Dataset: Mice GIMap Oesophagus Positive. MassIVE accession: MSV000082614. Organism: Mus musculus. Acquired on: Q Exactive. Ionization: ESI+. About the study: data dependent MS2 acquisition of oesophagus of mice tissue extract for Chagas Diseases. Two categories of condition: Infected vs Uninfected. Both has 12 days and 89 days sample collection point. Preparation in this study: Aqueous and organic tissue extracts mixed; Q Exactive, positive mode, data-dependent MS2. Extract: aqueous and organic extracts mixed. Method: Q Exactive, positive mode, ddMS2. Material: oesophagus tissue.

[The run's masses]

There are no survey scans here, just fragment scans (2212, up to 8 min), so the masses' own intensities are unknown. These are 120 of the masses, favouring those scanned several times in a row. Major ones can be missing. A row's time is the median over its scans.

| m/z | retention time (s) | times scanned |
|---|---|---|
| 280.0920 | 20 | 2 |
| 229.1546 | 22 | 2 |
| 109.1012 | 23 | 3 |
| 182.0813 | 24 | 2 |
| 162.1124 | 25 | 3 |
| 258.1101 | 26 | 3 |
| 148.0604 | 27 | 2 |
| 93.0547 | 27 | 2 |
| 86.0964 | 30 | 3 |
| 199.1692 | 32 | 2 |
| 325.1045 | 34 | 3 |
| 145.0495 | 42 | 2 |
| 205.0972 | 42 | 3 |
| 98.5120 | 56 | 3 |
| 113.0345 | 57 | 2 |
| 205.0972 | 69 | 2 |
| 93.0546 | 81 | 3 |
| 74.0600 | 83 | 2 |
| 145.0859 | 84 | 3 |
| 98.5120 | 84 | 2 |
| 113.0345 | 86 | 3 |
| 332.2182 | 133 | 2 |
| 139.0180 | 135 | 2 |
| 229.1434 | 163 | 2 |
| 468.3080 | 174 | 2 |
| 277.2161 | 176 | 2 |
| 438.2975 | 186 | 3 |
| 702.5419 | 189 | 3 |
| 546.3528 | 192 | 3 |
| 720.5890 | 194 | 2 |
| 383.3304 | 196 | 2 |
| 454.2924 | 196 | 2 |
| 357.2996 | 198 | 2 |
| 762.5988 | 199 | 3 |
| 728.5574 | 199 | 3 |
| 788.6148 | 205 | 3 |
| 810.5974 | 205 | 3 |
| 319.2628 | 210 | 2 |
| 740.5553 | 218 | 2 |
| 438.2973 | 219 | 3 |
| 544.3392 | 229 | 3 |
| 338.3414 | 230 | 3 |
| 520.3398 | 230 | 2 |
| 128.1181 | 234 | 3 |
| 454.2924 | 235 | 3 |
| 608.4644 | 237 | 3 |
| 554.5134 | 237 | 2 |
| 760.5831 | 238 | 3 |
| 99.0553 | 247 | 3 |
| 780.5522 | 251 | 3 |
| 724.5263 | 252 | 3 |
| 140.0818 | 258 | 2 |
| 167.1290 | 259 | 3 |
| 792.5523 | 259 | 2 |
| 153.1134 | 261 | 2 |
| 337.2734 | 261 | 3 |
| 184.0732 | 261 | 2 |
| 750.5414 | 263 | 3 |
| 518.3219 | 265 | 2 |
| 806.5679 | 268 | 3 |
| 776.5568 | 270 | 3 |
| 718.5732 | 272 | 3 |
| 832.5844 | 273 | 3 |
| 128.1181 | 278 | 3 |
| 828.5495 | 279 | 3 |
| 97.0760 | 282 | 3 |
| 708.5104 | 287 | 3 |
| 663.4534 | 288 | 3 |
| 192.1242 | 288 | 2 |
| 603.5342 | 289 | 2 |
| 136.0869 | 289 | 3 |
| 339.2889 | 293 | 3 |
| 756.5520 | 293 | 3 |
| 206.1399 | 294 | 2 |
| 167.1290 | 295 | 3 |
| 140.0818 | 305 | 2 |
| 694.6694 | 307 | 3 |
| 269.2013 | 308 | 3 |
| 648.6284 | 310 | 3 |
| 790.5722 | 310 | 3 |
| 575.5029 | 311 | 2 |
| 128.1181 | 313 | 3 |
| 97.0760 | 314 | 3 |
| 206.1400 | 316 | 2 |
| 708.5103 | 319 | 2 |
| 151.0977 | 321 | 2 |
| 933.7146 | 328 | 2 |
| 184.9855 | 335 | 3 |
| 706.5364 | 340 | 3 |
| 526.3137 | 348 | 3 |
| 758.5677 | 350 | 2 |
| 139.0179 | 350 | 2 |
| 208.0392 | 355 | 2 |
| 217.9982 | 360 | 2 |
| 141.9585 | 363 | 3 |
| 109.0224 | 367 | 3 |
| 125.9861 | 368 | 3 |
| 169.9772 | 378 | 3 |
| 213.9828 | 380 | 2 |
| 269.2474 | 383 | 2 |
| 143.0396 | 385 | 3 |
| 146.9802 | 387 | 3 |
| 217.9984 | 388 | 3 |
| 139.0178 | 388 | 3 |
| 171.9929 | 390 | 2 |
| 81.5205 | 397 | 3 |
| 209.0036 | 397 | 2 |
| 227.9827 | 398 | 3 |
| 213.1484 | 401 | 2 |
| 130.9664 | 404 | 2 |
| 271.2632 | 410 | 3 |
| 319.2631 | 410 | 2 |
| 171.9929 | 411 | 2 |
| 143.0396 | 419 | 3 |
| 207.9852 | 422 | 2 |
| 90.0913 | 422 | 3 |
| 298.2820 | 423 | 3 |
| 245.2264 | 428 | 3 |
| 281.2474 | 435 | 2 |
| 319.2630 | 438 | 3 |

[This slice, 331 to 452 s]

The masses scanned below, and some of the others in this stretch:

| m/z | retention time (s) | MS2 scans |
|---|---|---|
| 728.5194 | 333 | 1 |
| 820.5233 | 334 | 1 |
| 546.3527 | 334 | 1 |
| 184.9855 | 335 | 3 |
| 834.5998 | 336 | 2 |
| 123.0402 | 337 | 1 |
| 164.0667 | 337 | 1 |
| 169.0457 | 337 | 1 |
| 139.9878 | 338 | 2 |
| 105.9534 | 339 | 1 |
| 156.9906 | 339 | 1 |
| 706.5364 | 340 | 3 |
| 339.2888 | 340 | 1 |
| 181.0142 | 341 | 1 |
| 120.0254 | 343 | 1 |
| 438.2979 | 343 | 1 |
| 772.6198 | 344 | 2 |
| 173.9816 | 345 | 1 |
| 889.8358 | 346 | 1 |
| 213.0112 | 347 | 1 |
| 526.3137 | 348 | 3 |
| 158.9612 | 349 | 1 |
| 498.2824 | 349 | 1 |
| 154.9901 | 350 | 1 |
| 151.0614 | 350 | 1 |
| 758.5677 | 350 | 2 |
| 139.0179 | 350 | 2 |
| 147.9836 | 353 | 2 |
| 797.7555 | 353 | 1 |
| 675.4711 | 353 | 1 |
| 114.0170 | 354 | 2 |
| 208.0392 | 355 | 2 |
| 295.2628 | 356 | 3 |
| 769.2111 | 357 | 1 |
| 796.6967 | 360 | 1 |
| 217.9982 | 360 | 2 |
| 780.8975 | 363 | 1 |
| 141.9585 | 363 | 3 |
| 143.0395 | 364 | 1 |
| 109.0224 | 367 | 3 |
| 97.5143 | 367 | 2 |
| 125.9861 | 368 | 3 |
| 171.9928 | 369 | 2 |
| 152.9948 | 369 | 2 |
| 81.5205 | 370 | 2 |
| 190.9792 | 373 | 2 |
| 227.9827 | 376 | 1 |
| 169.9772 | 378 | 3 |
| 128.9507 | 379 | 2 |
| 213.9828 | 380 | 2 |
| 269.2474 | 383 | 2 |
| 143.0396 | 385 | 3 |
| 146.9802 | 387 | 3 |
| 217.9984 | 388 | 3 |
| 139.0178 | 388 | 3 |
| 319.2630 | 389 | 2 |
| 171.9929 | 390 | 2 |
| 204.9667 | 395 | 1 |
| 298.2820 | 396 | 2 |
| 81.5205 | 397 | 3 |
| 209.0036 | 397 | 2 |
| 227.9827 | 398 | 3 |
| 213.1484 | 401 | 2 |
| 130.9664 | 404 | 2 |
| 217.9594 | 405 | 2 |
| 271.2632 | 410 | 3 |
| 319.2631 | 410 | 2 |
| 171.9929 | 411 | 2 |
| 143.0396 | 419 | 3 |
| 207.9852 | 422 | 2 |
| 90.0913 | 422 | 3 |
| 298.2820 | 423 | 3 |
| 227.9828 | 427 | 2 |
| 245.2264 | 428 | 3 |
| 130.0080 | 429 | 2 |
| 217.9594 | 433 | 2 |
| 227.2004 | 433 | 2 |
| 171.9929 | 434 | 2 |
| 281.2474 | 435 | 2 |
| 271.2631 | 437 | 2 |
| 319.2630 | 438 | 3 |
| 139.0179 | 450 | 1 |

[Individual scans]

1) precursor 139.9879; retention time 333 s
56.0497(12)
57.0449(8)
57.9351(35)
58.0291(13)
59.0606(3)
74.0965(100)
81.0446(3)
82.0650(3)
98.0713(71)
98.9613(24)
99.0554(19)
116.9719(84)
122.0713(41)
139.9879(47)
Formula: undetermined. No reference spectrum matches.

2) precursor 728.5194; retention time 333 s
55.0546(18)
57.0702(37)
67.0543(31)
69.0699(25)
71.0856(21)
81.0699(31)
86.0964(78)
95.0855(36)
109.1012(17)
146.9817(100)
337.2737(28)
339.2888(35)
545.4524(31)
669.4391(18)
Likely formula C38H76NO8P ([M+Na]+, ion C38H76NNaO8P+). (p = 0.75).
Peaks:
55.0546 C4H7+
57.0702 C4H9+
67.0543 C5H7+
69.0699 C5H9+
71.0856 C5H11+
81.0699 C6H9+
86.0964 C5H12N+
95.0855 C7H11+
109.1012 C8H13+
146.9817 C2H5NaO4P+
337.2737 C21H37O3+
339.2888 C21H39O3+
545.4524 C33H62NaO4+

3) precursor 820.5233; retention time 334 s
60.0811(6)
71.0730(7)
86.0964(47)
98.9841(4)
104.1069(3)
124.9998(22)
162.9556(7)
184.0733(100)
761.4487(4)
Tentative composition C42H81KNNaO8P+. This ion alone may not settle the call. (p = 0.54).
Peaks:
60.0811 C3H10N+
86.0964 C5H12N+

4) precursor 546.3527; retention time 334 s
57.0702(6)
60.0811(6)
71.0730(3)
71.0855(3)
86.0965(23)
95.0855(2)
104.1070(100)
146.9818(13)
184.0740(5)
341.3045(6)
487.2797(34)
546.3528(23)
Likely formula C26H54NO7P ([M+Na]+, ion C26H54NNaO7P+). (p = 0.99). Likely class: Glycerophospholipids.
Peaks:
57.0702 C4H9+
60.0811 C3H10N+
86.0965 C5H12N+
104.1070 C5H14NO+
146.9818 C2H5NaO4P+
341.3045 C21H41O3+
487.2797 C23H45NaO7P+ (C3H9N lost)
546.3528 precursor

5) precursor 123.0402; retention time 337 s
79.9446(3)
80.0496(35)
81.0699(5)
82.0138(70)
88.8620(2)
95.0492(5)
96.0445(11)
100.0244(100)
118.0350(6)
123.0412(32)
Probably not a sample metabolite as such: magnesium adduct ion, MgC4H7N2O+. (p = 0.75)

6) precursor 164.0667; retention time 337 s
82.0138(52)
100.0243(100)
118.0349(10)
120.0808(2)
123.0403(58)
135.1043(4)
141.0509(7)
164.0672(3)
Probably not a sample metabolite as such: magnesium adduct ion, MgC6H10N3O+. (p = 0.56)

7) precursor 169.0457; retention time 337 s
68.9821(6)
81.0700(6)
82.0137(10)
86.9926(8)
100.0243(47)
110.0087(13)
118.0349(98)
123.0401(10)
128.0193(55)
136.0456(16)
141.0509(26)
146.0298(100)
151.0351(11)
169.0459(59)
Probably not a sample metabolite as such: magnesium adduct ion, MgC5H9N2O3+. (p = 0.91)

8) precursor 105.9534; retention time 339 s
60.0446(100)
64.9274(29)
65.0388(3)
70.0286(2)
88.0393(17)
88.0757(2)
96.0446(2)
Formula: undetermined. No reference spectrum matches.

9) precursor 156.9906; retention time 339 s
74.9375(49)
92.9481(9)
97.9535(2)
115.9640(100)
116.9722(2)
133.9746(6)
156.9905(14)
Likely inorganic or metal-containing ion. (p = 0.80)

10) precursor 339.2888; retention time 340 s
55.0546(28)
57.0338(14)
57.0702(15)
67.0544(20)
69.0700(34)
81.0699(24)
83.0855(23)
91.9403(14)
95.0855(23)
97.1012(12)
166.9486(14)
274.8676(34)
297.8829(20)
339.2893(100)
Low-mass fragments fit 97.1012 C7H13+, 95.0855 C7H11+, 83.0855 C6H11+, 81.0699 C6H9+, 69.0700 C5H9+, 67.0544 C5H7+, 57.0702 C4H9+, 57.0338 C3H5O+, 55.0546 C4H7+. Formula: undetermined. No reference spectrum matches.

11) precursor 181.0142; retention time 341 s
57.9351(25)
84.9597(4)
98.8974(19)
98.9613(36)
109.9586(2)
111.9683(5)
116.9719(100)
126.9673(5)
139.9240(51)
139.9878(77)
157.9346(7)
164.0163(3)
Likely inorganic or metal-containing ion. (p = 0.80)

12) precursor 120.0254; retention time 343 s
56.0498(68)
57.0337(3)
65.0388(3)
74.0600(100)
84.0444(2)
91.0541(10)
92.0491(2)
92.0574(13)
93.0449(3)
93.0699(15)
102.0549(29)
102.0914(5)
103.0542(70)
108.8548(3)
Formula: undetermined. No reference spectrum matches.

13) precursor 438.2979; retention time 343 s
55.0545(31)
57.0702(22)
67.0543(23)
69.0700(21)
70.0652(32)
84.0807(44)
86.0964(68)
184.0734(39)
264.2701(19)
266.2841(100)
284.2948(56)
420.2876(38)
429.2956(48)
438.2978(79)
Likely the lipid LPE O-16:1 (C21H44NO6P, [M+H]+). (p = 0.84).
Peaks:
55.0545 C4H7+
57.0702 C4H9+
67.0543 C5H7+
69.0700 C5H9+
70.0652 C4H8N+
84.0807 C5H10N+
86.0964 C5H12N+
184.0734 C5H15NO4P+
266.2841 C18H36N+
284.2948 C18H38NO+
420.2876 C21H43NO5P+ (H2O lost)
438.2978 precursor

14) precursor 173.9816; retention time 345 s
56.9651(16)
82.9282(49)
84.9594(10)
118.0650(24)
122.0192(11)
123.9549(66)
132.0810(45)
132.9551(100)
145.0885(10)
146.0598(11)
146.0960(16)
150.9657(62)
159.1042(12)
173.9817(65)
Formula: undetermined. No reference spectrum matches.

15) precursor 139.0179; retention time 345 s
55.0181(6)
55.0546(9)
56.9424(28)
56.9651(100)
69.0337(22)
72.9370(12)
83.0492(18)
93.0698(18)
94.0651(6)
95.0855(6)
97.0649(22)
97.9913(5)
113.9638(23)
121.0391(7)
Likely inorganic or metal-containing ion. A better scan would help confirm this. (p = 0.78)

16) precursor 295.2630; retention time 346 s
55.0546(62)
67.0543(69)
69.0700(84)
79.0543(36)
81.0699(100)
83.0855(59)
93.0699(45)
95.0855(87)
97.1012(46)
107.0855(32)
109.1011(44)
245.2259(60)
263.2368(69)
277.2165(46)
A weak lead: FA 18:1;O methyl ester, C19H36O3, [M+H-H2O]+. (p = 0.66).
Peaks:
55.0546 C4H7+
67.0543 C5H7+
69.0700 C5H9+
79.0543 C6H7+
81.0699 C6H9+
83.0855 C6H11+
93.0699 C7H9+
95.0855 C7H11+
97.1012 C7H13+
107.0855 C8H11+
109.1011 C8H13+
245.2259 C18H29+
263.2368 C18H31O+ (CH4O lost)

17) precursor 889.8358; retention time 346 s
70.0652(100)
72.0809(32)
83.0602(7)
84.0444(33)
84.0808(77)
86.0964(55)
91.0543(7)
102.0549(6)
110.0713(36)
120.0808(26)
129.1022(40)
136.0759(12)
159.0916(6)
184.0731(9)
Low-mass fragments fit 159.0916 C10H11N2+, 136.0759 C8H10NO+, 129.1022 C6H13N2O+, 120.0808 C8H10N+, 110.0713 C5H8N3+, 102.0549 C4H8NO2+, 91.0543 C7H7+, 86.0964 C5H12N+, 84.0808 C5H10N+, 84.0444 C4H6NO+, 83.0602 C4H7N2+, 72.0809 C4H10N+, 70.0652 C4H8N+. Formula: undetermined. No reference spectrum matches.

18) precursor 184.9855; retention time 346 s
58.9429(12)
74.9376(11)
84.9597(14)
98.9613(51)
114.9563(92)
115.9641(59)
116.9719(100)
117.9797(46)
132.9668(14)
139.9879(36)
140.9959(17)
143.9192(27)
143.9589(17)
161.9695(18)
Likely inorganic or metal-containing ion. (p = 0.80)

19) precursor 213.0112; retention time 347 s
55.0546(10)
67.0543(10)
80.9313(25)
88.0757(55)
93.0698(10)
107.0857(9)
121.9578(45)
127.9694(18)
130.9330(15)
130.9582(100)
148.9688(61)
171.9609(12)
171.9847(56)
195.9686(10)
Formula: undetermined. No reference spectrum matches.

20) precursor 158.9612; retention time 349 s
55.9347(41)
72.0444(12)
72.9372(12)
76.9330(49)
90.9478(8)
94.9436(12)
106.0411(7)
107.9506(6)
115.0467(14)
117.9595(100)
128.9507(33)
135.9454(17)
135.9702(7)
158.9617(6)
Likely inorganic or metal-containing ion. (p = 0.80)

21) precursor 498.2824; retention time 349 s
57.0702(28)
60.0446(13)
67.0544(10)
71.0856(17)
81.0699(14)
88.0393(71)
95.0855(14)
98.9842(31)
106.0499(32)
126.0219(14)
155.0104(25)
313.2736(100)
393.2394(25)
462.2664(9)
A weak lead: LPS 16:0, C22H44NO9P, [M+H]+. (p = 0.61).
Peaks:
57.0702 C4H9+
60.0446 C2H6NO+
67.0544 C5H7+
71.0856 C5H11+
81.0699 C6H9+
88.0393 C3H6NO2+
95.0855 C7H11+
98.9842 H4O4P+
106.0499 C3H8NO3+
155.0104 C3H8O5P+
313.2736 C19H37O3+
393.2394 C19H38O6P+

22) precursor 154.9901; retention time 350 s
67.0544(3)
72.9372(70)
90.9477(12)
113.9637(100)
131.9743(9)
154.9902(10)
Likely inorganic or metal-containing ion. (p = 0.80)

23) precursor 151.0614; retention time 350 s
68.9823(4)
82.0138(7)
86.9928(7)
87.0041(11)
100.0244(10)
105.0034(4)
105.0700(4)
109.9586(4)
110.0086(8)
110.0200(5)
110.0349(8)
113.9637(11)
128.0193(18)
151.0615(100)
Ion formula C6H7N4O+; adduct and structure open.

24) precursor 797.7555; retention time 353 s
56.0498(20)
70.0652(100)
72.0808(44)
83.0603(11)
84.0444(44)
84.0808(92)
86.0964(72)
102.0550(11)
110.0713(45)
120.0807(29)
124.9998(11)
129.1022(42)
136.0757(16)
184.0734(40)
Low-mass fragments fit 136.0757 C8H10NO+, 129.1022 C6H13N2O+, 120.0807 C8H10N+, 110.0713 C5H8N3+, 102.0550 C4H8NO2+, 86.0964 C5H12N+, 84.0808 C5H10N+, 84.0444 C4H6NO+, 83.0603 C4H7N2+, 72.0808 C4H10N+, 70.0652 C4H8N+, 56.0498 C3H6N+. Formula: undetermined. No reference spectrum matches.

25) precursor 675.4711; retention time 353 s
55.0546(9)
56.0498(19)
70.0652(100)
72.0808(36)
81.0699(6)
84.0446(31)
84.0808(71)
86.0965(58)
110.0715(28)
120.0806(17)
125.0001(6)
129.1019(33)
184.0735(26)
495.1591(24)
Low-mass fragments fit 129.1019 C6H13N2O+, 120.0806 C8H10N+, 110.0715 C5H8N3+, 86.0965 C5H12N+, 84.0808 C5H10N+, 84.0446 C4H6NO+, 81.0699 C6H9+, 72.0808 C4H10N+, 70.0652 C4H8N+, 56.0498 C3H6N+, 55.0546 C4H7+. Formula: undetermined. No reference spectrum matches.

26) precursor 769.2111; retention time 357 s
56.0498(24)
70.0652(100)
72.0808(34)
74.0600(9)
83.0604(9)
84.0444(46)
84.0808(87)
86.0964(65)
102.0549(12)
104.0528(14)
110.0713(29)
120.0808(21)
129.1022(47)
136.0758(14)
Low-mass fragments fit 136.0758 C8H10NO+, 129.1022 C6H13N2O+, 120.0808 C8H10N+, 110.0713 C5H8N3+, 102.0549 C4H8NO2+, 86.0964 C5H12N+, 84.0808 C5H10N+, 84.0444 C4H6NO+, 83.0604 C4H7N2+, 74.0600 C3H8NO+, 72.0808 C4H10N+, 70.0652 C4H8N+, 56.0498 C3H6N+. Formula: undetermined. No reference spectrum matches.

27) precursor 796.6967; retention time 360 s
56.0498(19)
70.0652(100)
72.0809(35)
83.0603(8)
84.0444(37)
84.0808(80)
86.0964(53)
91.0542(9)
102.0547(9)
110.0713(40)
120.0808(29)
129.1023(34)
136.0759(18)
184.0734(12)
Low-mass fragments fit 136.0759 C8H10NO+, 129.1023 C6H13N2O+, 120.0808 C8H10N+, 110.0713 C5H8N3+, 102.0547 C4H8NO2+, 91.0542 C7H7+, 86.0964 C5H12N+, 84.0808 C5H10N+, 84.0444 C4H6NO+, 83.0603 C4H7N2+, 72.0809 C4H10N+, 70.0652 C4H8N+, 56.0498 C3H6N+. Formula: undetermined. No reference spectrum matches.

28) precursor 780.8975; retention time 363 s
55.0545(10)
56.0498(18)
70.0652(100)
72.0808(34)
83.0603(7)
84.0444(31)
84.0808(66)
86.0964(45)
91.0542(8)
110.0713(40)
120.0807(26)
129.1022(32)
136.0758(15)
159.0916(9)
Low-mass fragments fit 159.0916 C10H11N2+, 136.0758 C8H10NO+, 129.1022 C6H13N2O+, 120.0807 C8H10N+, 110.0713 C5H8N3+, 91.0542 C7H7+, 86.0964 C5H12N+, 84.0808 C5H10N+, 84.0444 C4H6NO+, 83.0603 C4H7N2+, 72.0808 C4H10N+, 70.0652 C4H8N+, 56.0498 C3H6N+, 55.0545 C4H7+. Formula: undetermined. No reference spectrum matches.

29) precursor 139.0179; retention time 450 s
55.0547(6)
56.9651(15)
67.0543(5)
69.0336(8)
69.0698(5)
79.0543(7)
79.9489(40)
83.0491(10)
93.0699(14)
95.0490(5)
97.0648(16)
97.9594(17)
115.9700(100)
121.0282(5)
Low-mass fragments fit 55.0547 C4H7+. Formula: undetermined. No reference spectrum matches.

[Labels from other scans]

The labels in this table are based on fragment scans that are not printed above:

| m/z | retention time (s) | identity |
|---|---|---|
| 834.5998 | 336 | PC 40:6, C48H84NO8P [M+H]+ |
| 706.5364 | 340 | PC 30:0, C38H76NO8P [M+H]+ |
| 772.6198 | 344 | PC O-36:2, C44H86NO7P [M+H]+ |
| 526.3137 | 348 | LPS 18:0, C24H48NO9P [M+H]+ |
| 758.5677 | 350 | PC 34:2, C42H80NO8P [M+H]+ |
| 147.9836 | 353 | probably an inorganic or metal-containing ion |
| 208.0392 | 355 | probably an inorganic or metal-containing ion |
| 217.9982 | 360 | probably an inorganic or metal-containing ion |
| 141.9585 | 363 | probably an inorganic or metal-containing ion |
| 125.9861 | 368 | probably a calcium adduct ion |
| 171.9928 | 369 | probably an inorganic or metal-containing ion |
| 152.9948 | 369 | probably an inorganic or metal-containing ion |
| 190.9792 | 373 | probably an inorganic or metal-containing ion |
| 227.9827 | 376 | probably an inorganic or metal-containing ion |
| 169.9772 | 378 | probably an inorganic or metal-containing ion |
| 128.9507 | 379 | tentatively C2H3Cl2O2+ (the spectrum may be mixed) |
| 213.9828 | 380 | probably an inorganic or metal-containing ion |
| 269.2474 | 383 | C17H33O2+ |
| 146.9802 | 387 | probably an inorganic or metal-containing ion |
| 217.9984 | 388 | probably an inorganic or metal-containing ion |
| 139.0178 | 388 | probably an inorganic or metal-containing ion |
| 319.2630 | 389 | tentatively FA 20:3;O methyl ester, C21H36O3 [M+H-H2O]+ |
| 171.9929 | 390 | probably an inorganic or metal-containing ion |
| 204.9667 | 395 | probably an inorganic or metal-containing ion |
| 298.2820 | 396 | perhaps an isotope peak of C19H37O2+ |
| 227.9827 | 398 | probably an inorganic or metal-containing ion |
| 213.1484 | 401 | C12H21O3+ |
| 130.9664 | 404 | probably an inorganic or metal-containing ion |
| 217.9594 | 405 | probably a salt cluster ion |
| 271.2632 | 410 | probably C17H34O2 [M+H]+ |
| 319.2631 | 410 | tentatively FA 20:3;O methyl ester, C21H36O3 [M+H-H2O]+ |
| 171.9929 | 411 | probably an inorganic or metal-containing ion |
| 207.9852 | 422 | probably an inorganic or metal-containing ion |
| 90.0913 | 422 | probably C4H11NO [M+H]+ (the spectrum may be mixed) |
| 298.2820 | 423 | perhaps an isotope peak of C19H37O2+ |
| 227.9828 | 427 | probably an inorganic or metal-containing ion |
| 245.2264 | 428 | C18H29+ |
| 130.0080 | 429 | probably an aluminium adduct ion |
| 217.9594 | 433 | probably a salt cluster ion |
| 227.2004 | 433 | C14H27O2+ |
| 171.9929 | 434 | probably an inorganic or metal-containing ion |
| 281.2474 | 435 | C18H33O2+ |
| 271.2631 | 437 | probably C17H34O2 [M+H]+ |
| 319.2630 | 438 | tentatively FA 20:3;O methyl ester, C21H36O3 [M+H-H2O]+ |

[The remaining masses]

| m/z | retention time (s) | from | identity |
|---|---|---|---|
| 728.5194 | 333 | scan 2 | probably C38H76NO8P [M+Na]+ |
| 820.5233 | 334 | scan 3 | tentatively C42H81KNNaO8P+ |
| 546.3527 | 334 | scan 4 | probably C26H54NO7P [M+Na]+ |
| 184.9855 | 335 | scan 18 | probably an inorganic or metal-containing ion |
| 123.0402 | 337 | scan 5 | probably a magnesium adduct ion |
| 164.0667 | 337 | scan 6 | probably a magnesium adduct ion |
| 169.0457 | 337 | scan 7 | probably a magnesium adduct ion |
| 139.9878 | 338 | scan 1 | unknown |
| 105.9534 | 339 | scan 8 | unknown |
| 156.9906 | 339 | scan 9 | probably an inorganic or metal-containing ion |
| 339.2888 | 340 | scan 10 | unknown |
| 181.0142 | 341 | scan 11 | probably an inorganic or metal-containing ion |
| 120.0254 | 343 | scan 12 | unknown |
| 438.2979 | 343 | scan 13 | likely LPE O-16:1, C21H44NO6P [M+H]+ |
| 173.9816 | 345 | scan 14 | unknown |
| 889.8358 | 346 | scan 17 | unknown |
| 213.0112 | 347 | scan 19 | unknown |
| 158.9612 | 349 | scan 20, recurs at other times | probably an inorganic or metal-containing ion (perhaps background, or a peak's tail) |
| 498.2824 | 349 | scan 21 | tentatively LPS 16:0, C22H44NO9P [M+H]+ |
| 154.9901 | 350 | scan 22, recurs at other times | probably an inorganic or metal-containing ion (perhaps background, or a peak's tail) |
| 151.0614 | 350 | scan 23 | probably C6H7N4O+ |
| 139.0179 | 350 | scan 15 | probably an inorganic or metal-containing ion |
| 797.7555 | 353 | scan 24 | unknown |
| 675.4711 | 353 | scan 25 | unknown |
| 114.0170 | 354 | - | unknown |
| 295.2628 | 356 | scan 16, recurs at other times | tentatively FA 18:1;O methyl ester, C19H36O3 [M+H-H2O]+ (perhaps background, or a peak's tail) |
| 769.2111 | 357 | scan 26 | unknown |
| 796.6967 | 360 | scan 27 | unknown |
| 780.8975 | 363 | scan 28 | unknown |
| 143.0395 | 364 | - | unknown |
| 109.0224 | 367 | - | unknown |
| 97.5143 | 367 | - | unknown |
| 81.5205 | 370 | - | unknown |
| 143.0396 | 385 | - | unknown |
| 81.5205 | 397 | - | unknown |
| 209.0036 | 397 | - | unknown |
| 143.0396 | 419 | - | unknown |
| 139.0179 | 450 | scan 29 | unknown |